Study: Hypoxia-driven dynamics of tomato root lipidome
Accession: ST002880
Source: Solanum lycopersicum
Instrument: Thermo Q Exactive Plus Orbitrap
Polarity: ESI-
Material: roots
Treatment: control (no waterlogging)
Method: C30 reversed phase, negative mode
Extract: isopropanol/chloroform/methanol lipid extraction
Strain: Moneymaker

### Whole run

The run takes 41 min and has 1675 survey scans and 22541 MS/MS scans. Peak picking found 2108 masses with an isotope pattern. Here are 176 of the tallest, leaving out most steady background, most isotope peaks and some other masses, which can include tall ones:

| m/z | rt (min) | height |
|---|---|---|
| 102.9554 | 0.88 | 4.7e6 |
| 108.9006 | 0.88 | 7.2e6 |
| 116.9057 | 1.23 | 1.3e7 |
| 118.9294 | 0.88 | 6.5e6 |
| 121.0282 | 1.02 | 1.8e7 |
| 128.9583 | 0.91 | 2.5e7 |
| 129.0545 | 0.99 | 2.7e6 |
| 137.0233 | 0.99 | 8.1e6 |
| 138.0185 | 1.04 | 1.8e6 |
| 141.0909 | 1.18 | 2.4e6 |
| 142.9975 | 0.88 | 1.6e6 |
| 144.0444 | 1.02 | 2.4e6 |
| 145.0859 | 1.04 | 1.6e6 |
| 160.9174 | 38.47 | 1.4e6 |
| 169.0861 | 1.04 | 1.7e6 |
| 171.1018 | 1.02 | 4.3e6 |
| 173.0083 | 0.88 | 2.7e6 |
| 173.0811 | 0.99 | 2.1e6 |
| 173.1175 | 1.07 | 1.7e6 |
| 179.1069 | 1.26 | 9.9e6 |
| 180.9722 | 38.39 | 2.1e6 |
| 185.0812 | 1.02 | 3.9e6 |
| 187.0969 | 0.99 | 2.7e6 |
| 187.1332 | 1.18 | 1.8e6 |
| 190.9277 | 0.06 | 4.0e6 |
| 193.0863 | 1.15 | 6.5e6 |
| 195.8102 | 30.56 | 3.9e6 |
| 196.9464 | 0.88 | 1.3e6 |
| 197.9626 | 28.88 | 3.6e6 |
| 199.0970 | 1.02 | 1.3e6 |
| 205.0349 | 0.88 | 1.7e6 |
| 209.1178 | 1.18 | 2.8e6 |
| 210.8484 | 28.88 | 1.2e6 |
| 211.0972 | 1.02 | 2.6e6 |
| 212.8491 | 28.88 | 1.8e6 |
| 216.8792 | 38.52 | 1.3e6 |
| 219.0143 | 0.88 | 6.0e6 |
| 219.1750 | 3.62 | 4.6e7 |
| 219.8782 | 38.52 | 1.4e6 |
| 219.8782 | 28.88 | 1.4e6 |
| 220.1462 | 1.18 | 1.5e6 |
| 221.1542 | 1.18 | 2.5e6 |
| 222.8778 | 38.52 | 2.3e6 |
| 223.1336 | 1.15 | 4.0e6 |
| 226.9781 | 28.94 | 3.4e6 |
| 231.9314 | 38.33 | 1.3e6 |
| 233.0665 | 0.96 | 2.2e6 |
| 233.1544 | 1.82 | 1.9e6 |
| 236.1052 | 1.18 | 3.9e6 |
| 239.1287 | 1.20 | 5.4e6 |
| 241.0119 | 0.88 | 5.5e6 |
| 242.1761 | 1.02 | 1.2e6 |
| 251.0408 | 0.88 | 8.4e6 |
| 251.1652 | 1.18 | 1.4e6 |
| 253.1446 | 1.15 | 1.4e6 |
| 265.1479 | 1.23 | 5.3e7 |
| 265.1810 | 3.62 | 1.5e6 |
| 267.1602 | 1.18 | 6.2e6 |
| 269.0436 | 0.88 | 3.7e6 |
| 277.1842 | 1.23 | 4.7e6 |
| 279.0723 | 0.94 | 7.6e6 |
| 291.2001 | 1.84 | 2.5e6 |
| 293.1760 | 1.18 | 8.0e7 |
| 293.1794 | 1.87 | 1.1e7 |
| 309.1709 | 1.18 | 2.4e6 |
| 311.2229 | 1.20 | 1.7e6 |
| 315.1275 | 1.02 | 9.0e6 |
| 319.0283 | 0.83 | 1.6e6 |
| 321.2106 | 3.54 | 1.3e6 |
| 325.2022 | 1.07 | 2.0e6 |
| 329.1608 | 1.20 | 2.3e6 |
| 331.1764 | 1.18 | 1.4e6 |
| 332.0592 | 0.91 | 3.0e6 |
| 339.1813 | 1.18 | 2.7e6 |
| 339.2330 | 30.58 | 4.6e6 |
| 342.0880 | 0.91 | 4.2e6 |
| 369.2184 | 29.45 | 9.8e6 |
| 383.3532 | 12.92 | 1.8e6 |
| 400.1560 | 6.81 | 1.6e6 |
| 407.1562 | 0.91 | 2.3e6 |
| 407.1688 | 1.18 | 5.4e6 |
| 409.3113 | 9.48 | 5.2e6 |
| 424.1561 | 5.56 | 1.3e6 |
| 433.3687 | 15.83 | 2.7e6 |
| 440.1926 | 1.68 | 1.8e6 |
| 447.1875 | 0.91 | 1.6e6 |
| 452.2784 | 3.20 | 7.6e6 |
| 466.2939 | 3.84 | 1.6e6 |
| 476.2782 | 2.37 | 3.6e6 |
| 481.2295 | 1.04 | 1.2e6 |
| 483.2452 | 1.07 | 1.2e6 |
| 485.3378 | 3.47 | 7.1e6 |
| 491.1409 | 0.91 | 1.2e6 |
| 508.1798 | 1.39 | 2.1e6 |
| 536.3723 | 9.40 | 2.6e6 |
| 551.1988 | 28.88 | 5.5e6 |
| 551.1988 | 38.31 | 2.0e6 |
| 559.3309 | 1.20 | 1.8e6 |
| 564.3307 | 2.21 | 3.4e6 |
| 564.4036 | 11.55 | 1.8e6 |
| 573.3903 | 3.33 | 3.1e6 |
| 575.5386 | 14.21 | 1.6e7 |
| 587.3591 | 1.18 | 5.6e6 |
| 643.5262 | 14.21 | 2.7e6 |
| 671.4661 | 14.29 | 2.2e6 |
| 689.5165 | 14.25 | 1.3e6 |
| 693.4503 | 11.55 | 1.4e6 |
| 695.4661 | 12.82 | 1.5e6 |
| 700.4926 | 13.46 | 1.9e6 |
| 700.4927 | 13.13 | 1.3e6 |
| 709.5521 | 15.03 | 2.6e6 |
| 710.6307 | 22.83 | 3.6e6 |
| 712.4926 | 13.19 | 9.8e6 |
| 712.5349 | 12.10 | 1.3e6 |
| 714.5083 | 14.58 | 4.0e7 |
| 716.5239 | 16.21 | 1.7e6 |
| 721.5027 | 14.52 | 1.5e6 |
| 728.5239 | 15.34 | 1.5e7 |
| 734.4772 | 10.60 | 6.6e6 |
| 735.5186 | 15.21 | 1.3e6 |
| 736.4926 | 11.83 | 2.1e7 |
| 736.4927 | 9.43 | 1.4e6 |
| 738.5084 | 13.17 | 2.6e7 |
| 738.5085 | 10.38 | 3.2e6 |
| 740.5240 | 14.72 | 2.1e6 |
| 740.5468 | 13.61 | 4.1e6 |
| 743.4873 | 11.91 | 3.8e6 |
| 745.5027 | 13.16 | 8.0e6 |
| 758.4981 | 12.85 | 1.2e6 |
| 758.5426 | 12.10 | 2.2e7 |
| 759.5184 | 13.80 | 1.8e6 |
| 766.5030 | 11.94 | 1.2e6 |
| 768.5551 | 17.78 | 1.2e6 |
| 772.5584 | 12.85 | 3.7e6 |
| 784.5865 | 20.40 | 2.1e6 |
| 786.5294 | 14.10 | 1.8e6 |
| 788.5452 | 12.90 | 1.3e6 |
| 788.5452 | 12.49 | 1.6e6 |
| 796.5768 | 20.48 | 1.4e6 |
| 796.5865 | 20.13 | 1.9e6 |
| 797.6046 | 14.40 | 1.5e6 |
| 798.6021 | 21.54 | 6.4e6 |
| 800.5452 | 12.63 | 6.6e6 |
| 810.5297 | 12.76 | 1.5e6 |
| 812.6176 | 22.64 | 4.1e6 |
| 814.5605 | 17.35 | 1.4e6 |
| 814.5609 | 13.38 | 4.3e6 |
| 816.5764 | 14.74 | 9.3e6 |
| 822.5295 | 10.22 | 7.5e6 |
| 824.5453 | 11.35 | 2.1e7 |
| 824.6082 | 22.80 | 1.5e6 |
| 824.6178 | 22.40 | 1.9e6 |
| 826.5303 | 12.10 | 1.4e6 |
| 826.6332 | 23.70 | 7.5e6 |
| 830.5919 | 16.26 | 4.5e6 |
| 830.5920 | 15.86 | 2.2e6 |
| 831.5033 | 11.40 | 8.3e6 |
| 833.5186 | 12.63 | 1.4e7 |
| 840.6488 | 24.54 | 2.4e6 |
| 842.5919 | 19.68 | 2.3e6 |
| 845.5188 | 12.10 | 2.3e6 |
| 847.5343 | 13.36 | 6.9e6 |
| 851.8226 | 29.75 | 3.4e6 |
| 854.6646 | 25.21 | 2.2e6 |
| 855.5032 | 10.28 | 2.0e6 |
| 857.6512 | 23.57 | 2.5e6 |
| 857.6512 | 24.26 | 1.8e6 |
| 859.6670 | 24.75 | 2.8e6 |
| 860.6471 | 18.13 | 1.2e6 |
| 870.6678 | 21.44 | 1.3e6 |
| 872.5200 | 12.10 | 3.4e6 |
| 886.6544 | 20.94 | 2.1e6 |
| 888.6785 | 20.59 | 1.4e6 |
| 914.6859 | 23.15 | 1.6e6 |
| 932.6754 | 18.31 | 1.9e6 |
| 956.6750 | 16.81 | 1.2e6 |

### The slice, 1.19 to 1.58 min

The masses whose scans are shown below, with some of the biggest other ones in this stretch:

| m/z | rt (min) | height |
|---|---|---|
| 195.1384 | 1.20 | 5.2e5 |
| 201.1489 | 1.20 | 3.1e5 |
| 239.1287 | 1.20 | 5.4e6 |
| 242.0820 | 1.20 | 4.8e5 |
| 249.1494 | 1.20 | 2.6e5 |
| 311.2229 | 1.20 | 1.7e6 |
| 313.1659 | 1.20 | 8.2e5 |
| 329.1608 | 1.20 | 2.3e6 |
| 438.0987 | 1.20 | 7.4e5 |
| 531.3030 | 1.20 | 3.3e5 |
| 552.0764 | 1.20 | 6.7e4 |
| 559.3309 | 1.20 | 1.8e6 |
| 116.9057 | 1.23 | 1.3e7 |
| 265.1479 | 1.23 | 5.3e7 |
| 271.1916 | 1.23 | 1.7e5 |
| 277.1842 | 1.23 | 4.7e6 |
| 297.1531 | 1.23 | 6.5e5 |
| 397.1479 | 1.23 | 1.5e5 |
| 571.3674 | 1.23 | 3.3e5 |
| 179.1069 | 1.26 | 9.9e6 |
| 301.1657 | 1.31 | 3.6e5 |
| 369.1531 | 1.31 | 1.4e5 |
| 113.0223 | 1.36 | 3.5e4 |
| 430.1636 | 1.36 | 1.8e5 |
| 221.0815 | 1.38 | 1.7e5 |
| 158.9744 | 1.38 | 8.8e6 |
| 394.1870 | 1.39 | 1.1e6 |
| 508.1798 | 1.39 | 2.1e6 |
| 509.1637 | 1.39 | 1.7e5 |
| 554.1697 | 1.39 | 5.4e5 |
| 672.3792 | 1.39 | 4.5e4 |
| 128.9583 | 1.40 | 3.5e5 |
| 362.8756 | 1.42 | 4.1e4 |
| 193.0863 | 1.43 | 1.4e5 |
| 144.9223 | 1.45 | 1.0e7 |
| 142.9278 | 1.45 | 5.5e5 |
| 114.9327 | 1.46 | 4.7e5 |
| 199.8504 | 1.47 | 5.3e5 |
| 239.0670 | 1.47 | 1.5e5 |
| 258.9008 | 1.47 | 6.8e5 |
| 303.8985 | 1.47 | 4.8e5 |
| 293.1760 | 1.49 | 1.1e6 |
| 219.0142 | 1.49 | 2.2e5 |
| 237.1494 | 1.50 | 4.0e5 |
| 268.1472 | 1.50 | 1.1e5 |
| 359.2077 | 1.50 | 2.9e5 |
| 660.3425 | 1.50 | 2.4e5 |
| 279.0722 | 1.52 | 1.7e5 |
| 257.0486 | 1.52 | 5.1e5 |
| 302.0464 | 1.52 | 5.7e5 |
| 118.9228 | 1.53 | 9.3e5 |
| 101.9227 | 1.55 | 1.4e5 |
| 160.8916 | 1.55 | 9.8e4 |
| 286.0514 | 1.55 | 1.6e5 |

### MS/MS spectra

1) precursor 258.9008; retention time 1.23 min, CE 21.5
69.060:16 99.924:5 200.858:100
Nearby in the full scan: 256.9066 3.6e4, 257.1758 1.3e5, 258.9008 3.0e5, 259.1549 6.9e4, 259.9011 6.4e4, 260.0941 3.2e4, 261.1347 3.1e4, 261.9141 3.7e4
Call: Likely inorganic or metal-containing ion.

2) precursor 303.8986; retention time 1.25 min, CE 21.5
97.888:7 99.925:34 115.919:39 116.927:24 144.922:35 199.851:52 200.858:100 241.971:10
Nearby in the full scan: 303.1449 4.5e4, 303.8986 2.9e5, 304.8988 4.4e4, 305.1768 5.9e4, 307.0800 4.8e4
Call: Likely inorganic or metal-containing ion.

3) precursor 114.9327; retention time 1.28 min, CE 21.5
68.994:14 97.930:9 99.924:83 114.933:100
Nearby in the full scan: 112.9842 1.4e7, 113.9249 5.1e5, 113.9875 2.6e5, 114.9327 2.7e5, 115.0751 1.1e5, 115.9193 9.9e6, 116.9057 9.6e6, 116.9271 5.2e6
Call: Likely inorganic or metal-containing ion. A better scan would help confirm this.

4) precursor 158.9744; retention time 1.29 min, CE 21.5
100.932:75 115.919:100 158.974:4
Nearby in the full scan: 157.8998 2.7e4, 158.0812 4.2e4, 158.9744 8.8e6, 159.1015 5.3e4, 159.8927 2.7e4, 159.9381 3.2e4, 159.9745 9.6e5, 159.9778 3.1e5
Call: Likely inorganic or metal-containing ion.

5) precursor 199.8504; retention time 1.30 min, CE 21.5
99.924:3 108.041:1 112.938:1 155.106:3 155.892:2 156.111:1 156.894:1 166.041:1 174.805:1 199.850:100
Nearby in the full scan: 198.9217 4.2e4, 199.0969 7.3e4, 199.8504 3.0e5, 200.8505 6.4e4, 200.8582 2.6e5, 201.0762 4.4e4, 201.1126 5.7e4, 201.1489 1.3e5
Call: Likely inorganic or metal-containing ion.

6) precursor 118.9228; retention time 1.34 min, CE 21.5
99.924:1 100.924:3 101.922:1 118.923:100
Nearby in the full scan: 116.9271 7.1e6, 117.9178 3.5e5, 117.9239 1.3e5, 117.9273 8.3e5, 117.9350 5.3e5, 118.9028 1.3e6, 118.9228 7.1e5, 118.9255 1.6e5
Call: Likely inorganic or metal-containing ion. The spectrum may be mixed.

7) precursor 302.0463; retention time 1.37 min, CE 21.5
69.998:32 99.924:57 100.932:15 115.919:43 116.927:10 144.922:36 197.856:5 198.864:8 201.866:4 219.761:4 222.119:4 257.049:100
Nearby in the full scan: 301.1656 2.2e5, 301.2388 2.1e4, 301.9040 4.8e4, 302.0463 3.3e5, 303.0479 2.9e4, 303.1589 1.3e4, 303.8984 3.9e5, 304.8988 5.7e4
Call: Likely inorganic or metal-containing ion.

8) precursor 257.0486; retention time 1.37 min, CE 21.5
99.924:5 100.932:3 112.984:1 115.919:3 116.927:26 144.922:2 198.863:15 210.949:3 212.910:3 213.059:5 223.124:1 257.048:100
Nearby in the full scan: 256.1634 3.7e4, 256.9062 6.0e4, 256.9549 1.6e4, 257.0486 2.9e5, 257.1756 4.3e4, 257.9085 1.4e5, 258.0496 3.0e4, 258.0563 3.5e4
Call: Likely inorganic or metal-containing ion.

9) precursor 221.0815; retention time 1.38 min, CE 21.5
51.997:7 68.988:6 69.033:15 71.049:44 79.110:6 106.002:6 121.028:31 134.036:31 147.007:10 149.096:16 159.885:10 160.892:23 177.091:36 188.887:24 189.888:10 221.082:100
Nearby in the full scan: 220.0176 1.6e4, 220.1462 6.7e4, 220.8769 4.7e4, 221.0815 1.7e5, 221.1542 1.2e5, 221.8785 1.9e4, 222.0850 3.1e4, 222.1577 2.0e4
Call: [M-H]- of C12H14O4; best candidate, uncertain: Monobutyl phthalate, CCCCOC(=O)c1ccccc1C(=O)O. The spectrum may be mixed.

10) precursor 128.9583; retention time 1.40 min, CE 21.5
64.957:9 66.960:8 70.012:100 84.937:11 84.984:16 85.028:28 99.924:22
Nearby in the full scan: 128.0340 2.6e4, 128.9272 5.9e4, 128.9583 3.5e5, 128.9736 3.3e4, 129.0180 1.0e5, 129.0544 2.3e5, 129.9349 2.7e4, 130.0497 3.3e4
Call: Likely inorganic or metal-containing ion. A better scan would help confirm this. The spectrum may be mixed.

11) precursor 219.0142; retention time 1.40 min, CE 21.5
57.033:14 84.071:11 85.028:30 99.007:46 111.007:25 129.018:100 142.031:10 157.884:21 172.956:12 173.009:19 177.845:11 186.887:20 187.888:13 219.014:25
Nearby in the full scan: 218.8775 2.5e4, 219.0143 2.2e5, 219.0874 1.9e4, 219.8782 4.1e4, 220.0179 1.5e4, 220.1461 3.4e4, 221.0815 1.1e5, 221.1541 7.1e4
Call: Ion formula probably C7H7O8-.

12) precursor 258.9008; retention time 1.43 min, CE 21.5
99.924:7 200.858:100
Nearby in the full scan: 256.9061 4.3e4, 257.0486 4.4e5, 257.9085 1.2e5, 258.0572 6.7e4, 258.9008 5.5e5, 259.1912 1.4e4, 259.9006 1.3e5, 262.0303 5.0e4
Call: Likely inorganic or metal-containing ion. A better scan would help confirm this.

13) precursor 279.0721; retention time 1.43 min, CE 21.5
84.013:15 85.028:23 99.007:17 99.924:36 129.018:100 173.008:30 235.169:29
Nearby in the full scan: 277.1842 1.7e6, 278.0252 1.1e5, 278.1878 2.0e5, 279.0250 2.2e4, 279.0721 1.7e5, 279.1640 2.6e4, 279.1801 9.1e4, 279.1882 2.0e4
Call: Composition C10H15O9-; not identified further.

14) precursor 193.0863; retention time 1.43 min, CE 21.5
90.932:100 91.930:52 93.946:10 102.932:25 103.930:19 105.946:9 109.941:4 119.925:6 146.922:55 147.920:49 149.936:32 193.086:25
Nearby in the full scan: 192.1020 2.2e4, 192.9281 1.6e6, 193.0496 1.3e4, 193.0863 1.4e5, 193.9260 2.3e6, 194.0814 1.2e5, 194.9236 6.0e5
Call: Likely inorganic or metal-containing ion. The spectrum may be mixed.

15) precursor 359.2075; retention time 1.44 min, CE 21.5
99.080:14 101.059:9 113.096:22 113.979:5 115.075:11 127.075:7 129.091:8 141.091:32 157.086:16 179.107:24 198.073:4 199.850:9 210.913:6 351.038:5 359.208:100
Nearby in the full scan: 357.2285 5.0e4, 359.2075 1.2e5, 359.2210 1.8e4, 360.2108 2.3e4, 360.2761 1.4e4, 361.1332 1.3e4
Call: Ion formula probably C18H31O7-.

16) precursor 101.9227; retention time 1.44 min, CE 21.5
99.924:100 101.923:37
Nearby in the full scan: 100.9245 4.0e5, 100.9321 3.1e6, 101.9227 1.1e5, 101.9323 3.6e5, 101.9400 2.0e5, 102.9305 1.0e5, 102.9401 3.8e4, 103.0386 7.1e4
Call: Likely inorganic or metal-containing ion. A better scan would help confirm this. The spectrum may be mixed.

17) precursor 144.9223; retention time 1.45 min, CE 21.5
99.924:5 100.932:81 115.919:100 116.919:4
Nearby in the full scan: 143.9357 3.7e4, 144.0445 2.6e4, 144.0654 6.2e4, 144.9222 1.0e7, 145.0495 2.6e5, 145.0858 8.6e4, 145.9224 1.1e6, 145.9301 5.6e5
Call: Likely inorganic or metal-containing ion.

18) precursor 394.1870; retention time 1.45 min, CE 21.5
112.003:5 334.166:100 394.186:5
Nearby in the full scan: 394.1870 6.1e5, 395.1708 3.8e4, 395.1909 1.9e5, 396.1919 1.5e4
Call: Ion formula probably C20H28NO7-.
Fragment ions: 394.186 C20H28NO7- (precursor); 334.166 C18H24NO5- (loss of C2H4O2)

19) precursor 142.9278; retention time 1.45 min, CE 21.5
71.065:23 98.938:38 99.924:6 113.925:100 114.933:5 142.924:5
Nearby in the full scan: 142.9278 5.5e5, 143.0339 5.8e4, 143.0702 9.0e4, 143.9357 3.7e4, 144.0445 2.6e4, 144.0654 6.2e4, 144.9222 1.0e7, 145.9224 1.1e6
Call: Likely inorganic or metal-containing ion.

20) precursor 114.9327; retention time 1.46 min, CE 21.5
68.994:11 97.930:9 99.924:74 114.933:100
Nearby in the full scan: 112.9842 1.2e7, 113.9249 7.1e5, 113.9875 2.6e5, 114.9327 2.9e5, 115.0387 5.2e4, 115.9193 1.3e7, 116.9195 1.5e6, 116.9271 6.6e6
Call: Likely inorganic or metal-containing ion. A better scan would help confirm this.

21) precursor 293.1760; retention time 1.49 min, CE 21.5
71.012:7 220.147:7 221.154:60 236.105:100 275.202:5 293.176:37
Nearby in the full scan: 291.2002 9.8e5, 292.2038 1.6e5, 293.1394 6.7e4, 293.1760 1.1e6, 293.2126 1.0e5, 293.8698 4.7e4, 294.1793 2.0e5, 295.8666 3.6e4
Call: Composition C17H25O4-; not identified further.
Fragment ions: 293.176 C17H25O4- (precursor); 236.105 C13H16O4-•; 221.154 C14H21O2- (loss of C3H4O2)

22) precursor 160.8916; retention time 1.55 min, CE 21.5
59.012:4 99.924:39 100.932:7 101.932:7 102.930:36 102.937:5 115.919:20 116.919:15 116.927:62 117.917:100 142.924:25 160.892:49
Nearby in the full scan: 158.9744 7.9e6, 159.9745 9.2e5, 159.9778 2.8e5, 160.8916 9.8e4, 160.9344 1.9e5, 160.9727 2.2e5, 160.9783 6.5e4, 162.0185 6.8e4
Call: Likely inorganic or metal-containing ion. The spectrum may be mixed.

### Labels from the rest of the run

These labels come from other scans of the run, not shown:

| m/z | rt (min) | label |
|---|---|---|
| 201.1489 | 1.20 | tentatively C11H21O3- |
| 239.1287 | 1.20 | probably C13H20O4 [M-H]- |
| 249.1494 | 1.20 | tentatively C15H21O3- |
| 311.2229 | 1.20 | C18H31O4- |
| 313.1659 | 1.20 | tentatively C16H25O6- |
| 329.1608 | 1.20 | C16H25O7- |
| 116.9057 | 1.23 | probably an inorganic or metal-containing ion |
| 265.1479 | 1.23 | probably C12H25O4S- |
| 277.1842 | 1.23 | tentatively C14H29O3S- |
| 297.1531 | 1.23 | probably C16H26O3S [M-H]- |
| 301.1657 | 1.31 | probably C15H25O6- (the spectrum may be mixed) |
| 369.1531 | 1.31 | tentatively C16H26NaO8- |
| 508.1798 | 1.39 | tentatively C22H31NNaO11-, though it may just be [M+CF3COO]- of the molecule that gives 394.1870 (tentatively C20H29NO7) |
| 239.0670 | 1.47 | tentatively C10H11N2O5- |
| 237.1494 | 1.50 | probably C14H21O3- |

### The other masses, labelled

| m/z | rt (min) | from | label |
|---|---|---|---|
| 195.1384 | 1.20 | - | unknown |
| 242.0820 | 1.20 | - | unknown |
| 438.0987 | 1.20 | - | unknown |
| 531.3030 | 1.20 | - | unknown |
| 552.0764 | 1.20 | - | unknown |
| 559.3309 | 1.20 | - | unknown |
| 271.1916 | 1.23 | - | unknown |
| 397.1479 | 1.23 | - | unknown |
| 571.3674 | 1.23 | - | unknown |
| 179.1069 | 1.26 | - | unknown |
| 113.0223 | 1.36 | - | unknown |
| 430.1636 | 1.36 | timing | probably [M+Cl]- of the molecule that gives 394.1870 (tentatively C20H29NO7) |
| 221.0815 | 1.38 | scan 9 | tentatively Monobutyl phthalate, C12H14O4 [M-H]- (the spectrum may be mixed), usually a lab contaminant |
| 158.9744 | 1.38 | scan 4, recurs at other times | probably an inorganic or metal-containing ion (perhaps background, or a peak's tail) |
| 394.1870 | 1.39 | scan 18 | tentatively C20H28NO7-, which with 430.1636 fits [M-H]- of C20H29NO7 |
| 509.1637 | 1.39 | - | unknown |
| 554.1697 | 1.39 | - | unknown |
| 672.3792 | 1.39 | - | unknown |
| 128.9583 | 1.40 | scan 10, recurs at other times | probably an inorganic or metal-containing ion (perhaps background, or a peak's tail) |
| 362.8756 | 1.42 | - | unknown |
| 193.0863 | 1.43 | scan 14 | probably an inorganic or metal-containing ion |
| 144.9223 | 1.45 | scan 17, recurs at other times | probably an inorganic or metal-containing ion (perhaps background, or a peak's tail) |
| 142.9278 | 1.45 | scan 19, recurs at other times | probably an inorganic or metal-containing ion (perhaps background, or a peak's tail) |
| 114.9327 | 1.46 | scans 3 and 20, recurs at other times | probably an inorganic or metal-containing ion (perhaps background, or a peak's tail) |
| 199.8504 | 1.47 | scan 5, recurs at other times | probably an inorganic or metal-containing ion (perhaps background, or a peak's tail) |
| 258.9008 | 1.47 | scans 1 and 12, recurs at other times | probably an inorganic or metal-containing ion (perhaps background, or a peak's tail) |
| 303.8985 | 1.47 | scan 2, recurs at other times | probably an inorganic or metal-containing ion (perhaps background, or a peak's tail) |
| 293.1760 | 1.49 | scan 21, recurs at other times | C17H25O4- (perhaps background, or a peak's tail) |
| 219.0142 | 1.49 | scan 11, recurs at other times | tentatively C7H7O8- (perhaps background, or a peak's tail) |
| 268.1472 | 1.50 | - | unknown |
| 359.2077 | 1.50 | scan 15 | tentatively C18H31O7- |
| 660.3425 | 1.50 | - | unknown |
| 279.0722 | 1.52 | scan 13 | probably C10H15O9- |
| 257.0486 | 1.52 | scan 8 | probably an inorganic or metal-containing ion |
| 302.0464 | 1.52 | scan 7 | probably an inorganic or metal-containing ion |
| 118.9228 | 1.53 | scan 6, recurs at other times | probably an inorganic or metal-containing ion (perhaps background, or a peak's tail) |
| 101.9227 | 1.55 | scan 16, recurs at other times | probably an inorganic or metal-containing ion (perhaps background, or a peak's tail) |
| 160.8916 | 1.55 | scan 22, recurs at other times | probably an inorganic or metal-containing ion (perhaps background, or a peak's tail) |
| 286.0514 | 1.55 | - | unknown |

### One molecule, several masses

- At 1.39 min, 2 masses probably come from one molecule, C20H29NO7: 394.1870 [M-H]- and 430.1636 [M+Cl]-.